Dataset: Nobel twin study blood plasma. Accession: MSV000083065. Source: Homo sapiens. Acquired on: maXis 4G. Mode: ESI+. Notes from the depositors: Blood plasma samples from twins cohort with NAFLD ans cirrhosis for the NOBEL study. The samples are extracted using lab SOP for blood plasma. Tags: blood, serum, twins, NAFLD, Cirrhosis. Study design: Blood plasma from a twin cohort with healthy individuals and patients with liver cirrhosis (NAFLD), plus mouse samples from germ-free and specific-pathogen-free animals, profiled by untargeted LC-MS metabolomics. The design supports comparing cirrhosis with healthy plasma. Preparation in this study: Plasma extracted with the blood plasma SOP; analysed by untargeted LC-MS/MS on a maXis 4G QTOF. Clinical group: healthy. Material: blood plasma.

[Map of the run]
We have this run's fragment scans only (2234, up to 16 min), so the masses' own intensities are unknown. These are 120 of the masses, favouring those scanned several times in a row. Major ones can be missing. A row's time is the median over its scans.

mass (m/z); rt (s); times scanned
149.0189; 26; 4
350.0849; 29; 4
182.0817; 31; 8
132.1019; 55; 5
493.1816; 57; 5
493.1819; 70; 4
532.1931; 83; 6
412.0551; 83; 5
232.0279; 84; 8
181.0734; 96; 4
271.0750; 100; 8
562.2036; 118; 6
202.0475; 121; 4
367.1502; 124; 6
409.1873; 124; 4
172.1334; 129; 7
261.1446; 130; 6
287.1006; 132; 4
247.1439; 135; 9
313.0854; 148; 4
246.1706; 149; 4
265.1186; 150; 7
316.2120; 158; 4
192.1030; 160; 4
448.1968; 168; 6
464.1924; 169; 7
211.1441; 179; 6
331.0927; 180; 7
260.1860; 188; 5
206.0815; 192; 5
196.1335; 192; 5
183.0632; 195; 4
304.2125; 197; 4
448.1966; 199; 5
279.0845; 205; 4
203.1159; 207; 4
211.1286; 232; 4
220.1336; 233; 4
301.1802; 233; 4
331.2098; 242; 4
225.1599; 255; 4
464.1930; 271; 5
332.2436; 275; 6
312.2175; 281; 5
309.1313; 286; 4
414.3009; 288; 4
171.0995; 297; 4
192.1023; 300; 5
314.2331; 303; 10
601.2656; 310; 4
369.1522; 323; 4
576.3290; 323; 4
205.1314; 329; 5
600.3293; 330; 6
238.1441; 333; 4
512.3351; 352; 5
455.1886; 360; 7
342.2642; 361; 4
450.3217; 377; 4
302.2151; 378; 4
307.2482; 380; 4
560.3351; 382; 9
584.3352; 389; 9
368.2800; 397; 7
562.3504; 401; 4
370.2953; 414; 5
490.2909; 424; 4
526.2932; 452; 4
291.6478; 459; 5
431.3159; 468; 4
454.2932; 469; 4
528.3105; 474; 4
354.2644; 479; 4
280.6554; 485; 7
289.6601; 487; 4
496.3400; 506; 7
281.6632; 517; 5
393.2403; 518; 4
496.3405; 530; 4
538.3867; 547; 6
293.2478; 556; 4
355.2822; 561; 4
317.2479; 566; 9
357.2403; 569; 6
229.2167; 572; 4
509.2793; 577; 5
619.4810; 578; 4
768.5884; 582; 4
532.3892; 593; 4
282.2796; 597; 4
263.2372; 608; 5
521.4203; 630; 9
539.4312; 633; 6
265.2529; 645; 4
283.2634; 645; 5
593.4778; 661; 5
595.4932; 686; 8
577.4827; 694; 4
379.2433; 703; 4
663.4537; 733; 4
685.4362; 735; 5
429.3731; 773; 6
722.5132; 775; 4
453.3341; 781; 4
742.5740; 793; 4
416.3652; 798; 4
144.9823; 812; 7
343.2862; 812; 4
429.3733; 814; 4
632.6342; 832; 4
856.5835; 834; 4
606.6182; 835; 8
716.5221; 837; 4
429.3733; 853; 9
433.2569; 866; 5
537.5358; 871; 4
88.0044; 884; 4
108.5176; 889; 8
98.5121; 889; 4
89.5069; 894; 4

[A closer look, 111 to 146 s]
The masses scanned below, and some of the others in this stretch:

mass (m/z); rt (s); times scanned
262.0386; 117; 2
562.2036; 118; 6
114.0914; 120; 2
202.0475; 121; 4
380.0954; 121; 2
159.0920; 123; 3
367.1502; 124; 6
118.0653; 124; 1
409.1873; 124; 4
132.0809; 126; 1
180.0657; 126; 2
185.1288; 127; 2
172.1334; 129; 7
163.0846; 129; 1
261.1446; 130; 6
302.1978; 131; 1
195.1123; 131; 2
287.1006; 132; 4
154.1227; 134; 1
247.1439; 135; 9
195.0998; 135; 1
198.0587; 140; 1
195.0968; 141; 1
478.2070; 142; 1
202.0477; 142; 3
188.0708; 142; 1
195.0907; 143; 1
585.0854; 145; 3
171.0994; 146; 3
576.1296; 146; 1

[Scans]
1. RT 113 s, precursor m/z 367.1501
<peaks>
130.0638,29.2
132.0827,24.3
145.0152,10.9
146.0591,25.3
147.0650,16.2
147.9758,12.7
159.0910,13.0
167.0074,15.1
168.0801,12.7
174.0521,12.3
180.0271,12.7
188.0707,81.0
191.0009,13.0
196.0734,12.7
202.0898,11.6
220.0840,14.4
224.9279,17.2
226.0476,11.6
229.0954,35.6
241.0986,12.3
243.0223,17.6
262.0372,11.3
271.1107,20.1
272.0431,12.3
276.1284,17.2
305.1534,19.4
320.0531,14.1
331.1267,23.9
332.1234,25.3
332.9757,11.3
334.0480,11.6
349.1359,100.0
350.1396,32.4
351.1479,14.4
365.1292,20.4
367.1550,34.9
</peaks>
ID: Tentative composition C17H23N2O7+.

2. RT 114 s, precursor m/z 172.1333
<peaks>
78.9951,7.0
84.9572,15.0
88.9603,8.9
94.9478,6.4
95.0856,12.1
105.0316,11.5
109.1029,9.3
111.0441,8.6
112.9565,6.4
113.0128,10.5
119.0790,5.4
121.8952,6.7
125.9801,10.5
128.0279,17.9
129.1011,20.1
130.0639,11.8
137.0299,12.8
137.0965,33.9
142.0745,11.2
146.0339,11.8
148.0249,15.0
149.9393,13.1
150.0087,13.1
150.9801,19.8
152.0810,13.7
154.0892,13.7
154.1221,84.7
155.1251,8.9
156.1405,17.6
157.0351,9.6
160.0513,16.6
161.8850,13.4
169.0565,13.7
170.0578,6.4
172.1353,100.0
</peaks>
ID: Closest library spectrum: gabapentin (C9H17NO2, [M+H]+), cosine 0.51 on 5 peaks; too weak to name it. Tentative formulas, best first: C9H18NO2+, score 0.23. Losses from the precursor: H2O to 154.1221, H2O + NH3 to 137.0965. Fragments with one fitting formula: 95.0856 C7H11+.

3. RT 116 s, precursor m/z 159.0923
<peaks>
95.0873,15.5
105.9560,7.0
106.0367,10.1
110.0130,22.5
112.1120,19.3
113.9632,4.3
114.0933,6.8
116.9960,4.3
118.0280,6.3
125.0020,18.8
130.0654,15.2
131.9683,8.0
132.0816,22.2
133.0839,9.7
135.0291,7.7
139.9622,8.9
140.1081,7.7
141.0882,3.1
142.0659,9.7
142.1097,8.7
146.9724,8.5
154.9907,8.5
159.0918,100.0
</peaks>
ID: The ion is C10H11N2+. A better scan would help confirm this.

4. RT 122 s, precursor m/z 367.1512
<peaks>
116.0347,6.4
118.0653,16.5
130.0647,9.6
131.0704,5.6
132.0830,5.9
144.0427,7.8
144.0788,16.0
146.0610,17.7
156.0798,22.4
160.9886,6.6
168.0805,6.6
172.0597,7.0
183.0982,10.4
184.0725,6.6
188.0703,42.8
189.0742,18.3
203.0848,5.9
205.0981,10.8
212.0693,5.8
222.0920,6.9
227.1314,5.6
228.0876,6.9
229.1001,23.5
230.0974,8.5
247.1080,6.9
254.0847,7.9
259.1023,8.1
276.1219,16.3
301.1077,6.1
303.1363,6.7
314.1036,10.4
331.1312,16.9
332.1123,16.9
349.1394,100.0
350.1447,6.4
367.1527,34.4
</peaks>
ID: [M+H]+ of C17H22N2O7; a weak lead is 1-beta-D-Glucopyranosyl-L-tryptophan, NC(Cc1cn(C2OC(CO)C(O)C(O)C2O)c2ccccc12)C(=O)O or something close to it. A better scan would help confirm this.
Structure candidates for C17H22N2O7 [M+H]+, most likely first: 1-beta-D-Glucopyranosyl-L-tryptophan, NC(Cc1cn(C2OC(CO)C(O)C(O)C2O)c2ccccc12)C(=O)O, p=0.36; O=C(O)C(Cc1c[nH]c2ccccc12)NCC(=O)C(O)C(O)C(O)CO, p=0.05; N-(1-Deoxy-1-fructosyl)tryptophan, O=C(O)C(Cc1c[nH]c2ccccc12)NCC1(O)OC(CO)C(O)C1O, p=0.04; none of these, p=0.55
Peaks: 116.0347 = C4H6NO3+; 118.0653 = C8H8N+; 130.0647 = C9H8N+; 131.0704 = C6H11O3+; 146.0610 = C9H8NO+; 168.0805 = C12H10N+; 172.0597 = C7H10NO4+; 183.0982 = C5H15N2O5+; 188.0703 = C11H10NO2+; 203.0848 = C16H11+; 205.0981 = C11H13N2O2+; 222.0920 = C15H12NO+; 228.0876 = C10H14NO5+; 247.1080 = C13H15N2O3+; 332.1123 = C17H18NO6+ (H2O + NH3 lost); 349.1394 = C17H21N2O6+ (H2O lost); 367.1527 = C17H23N2O7+ (precursor)

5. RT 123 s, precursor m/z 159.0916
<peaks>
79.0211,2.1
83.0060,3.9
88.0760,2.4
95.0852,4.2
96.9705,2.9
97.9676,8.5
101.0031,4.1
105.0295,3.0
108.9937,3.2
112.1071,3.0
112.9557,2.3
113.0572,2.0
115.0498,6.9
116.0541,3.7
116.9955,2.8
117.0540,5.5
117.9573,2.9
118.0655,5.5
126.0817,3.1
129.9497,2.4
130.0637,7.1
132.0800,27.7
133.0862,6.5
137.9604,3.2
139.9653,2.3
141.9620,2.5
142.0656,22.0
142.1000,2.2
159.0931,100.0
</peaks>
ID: Ion C10H11N2+, likely [M+H]+ of C10H10N2; structure open.

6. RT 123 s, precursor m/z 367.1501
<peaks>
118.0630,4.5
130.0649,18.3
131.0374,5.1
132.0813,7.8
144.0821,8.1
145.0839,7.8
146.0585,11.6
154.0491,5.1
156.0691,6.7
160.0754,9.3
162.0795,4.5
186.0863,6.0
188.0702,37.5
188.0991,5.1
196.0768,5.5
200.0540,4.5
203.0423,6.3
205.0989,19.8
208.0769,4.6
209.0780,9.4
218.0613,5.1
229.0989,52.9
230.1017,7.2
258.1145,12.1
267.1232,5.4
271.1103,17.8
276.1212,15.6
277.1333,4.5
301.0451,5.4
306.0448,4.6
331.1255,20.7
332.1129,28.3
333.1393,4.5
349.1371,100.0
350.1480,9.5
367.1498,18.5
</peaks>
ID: The ion is C17H23N2O7+. A better scan would help confirm this.

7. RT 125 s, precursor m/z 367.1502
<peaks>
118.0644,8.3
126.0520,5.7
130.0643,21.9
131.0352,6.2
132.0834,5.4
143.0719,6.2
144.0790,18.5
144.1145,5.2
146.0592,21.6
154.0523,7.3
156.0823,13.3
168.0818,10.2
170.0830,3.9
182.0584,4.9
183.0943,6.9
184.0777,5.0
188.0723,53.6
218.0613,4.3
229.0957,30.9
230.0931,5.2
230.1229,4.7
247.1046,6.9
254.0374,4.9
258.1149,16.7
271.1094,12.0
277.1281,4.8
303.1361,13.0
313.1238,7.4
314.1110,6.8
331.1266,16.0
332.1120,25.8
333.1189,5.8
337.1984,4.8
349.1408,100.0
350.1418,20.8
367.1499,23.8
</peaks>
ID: The ion is C17H23N2O7+.

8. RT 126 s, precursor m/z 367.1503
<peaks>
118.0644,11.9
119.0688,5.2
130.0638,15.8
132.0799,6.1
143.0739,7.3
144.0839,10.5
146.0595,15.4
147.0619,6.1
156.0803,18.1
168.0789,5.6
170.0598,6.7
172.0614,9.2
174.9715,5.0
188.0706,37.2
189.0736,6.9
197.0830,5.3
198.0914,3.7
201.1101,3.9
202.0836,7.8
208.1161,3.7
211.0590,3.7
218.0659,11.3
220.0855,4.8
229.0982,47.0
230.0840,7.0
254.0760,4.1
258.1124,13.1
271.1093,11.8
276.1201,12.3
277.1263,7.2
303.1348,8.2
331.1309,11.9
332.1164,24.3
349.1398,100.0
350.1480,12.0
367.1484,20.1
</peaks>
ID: [M+H]+ of C17H22N2O7; probably 1-beta-D-Glucopyranosyl-L-tryptophan, NC(Cc1cn(C2OC(CO)C(O)C(O)C2O)c2ccccc12)C(=O)O or a near isomer.
Structure candidates for C17H22N2O7 [M+H]+, most likely first: 1-beta-D-Glucopyranosyl-L-tryptophan, NC(Cc1cn(C2OC(CO)C(O)C(O)C2O)c2ccccc12)C(=O)O, p=0.19; Tryptophan 2-C-mannoside, NC(Cc1c(C2OC(CO)C(O)C(O)C2O)[nH]c2ccccc12)C(=O)O, p=0.11; none of these, p=0.70
Peaks: 118.0644 = C8H8N+; 132.0799 = C9H10N+; 146.0595 = C9H8NO+; 156.0803 = C11H10N+; 170.0598 = C11H8NO+; 172.0614 = C7H10NO4+; 188.0706 = C11H10NO2+; 218.0659 = C8H12NO6+; 229.0982 = C13H13N2O2+; 258.1124 = C15H16NO3+; 303.1348 = C16H19N2O4+ (CH2O2 + H2O lost); 349.1398 = C17H21N2O6+ (H2O lost); 350.1480 = C17H22N2O6+•; 367.1484 = C17H23N2O7+ (precursor)

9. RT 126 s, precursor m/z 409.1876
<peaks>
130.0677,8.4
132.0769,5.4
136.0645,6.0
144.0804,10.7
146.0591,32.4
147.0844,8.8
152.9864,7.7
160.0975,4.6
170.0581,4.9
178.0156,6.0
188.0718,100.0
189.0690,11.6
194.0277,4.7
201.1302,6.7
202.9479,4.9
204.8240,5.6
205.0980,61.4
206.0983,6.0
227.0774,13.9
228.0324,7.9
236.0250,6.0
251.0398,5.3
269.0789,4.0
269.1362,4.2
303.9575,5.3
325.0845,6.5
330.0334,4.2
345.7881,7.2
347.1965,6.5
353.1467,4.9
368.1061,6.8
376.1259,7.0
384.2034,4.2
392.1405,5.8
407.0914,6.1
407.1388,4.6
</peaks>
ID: The ion is C22H25N4O4+.
Peaks: 132.0769 = C4H10N3O2+; 144.0804 = C10H10N+; 146.0591 = C7H6N4+•; 160.0975 = C7H14NO3+; 205.0980 = C11H13N2O2+; 227.0774 = C8H11N4O4+

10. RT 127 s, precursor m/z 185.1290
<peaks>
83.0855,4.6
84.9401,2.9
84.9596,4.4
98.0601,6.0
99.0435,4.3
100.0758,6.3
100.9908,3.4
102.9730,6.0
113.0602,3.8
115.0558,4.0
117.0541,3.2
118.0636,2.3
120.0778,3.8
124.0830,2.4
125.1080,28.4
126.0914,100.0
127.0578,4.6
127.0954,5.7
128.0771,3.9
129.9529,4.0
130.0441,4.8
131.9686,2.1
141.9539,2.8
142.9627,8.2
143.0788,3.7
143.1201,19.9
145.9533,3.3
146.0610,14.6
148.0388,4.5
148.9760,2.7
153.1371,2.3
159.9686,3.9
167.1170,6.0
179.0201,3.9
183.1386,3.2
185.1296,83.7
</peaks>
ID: Ion C9H17N2O2+, likely [M+H]+ of C9H16N2O2; structure open. A better scan would help confirm this.
Structure candidates for C9H16N2O2 [M+H]+, most likely first: N-[3-(2-oxopyrrolidin-1-yl)propyl]acetamide, CC(=O)NCCCN1CCCC1=O, p=0.35; none of these, p=0.65
Peaks: 83.0855 = C6H11+; 98.0601 = C5H8NO+ (C4H9NO lost); 99.0435 = C5H7O2+ (C4H10N2 lost); 100.0758 = C5H10NO+ (C4H7NO lost); 125.1080 = C7H13N2+ (C2H4O2 lost); 126.0914 = C7H12NO+ (C2H5NO lost); 167.1170 = C9H15N2O+ (H2O lost); 185.1296 = C9H17N2O2+ (precursor)

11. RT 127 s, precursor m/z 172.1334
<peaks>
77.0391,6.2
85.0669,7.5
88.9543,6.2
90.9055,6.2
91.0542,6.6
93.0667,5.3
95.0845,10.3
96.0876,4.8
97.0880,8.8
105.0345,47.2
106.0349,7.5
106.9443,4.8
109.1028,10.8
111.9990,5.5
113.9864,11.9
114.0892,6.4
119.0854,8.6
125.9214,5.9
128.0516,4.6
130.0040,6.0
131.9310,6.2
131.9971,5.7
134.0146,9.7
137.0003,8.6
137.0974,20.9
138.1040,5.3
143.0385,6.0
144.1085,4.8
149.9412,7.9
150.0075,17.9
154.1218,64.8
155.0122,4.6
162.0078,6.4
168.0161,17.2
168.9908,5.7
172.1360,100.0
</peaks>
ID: Losses from the precursor: H2O to 154.1218, H2O + NH3 to 137.0974.

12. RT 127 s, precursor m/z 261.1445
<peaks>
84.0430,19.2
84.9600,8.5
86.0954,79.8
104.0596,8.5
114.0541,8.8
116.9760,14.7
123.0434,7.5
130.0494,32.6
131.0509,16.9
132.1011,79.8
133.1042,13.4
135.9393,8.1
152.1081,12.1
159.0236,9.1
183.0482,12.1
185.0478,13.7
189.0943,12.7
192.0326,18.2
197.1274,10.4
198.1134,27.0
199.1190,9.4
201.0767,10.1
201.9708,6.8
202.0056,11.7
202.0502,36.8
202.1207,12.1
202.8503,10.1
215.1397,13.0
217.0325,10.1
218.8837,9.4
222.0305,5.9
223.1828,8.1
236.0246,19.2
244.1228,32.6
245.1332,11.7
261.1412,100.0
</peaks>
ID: Losses from the precursor: CH2O2 to 215.1397, CH2O2 + H2O to 197.1274, C5H7NO3 to 132.1011.

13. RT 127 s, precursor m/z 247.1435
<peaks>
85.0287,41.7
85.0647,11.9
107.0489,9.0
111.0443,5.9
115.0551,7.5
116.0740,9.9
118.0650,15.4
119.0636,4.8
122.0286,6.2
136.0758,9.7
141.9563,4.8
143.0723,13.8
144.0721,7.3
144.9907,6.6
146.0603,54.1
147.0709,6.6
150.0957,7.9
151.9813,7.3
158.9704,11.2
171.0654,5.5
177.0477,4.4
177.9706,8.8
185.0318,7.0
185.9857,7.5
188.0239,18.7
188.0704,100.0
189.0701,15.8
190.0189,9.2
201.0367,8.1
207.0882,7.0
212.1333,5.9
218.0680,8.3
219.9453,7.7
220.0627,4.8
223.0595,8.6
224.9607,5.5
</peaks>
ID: The ion is C14H19N2O2+. A better scan would help confirm this.
Peaks: 85.0287 = C4H5O2+; 85.0647 = C5H9O+; 107.0489 = C7H7O+; 111.0443 = C6H7O2+; 115.0551 = C9H7+; 118.0650 = C8H8N+; 136.0758 = C8H10NO+; 143.0723 = C10H9N+•; 146.0603 = C9H8NO+; 188.0704 = C11H10NO2+ (C3H9N lost)

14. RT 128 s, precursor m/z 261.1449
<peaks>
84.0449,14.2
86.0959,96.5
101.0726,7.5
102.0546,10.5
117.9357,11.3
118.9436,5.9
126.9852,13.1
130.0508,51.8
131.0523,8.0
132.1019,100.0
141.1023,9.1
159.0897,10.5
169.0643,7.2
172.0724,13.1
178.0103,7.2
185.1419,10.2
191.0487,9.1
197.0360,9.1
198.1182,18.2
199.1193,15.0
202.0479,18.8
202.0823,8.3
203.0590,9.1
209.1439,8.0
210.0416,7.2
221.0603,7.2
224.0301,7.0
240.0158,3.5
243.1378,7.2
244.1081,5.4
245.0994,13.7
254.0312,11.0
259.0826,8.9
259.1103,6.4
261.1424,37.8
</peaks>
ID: [M+H]+ of C11H20N2O5; a weak lead is gamma-Glutamylleucine, CC(C)CC(NC(=O)CCC(N)C(=O)O)C(=O)O or something close to it. Likely class: Carboxylic acids and derivatives.
Structure candidates for C11H20N2O5 [M+H]+, most likely first: gamma-Glutamylleucine, CC(C)CC(NC(=O)CCC(N)C(=O)O)C(=O)O, p=0.34; gamma-Glu-Ile, CCC(C)C(NC(=O)CCC(N)C(=O)O)C(=O)O, p=0.23; Glu-Leu, CC(C)CC(NC(=O)C(N)CCC(=O)O)C(=O)O, p=0.06; none of these, p=0.37
Peaks: 84.0449 = C4H6NO+; 86.0959 = C5H12N+; 102.0546 = C4H8NO2+; 130.0508 = C5H8NO3+; 132.1019 = C6H14NO2+; 141.1023 = C7H13N2O+; 261.1424 = C11H21N2O5+ (precursor)

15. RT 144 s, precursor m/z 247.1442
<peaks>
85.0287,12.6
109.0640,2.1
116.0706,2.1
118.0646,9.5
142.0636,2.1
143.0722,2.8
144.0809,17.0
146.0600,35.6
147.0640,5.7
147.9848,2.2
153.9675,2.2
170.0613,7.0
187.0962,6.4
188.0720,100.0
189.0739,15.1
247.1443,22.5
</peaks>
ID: The ion is C14H19N2O2+. A better scan would help confirm this.

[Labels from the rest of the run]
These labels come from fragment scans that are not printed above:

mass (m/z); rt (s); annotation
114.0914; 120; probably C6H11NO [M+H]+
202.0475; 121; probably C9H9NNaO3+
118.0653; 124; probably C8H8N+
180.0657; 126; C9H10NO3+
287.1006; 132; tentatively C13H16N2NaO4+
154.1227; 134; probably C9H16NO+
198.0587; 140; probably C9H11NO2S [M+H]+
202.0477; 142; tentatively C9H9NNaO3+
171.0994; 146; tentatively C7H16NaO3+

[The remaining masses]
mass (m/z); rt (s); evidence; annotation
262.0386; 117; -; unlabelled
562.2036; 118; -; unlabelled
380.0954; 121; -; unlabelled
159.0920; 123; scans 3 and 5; probably C10H10N2 [M+H]+
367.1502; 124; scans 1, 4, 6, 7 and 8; likely 1-beta-D-Glucopyranosyl-L-tryptophan or an isomer, C17H22N2O7 [M+H]+
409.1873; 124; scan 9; C22H25N4O4+
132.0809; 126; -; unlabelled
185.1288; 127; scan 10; probably C9H16N2O2 [M+H]+
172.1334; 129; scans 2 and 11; unlabelled
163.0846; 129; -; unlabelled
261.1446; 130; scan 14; tentatively gamma-Glutamylleucine or an isomer, C11H20N2O5 [M+H]+
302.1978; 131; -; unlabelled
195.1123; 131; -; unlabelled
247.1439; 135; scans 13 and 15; probably C14H19N2O2+
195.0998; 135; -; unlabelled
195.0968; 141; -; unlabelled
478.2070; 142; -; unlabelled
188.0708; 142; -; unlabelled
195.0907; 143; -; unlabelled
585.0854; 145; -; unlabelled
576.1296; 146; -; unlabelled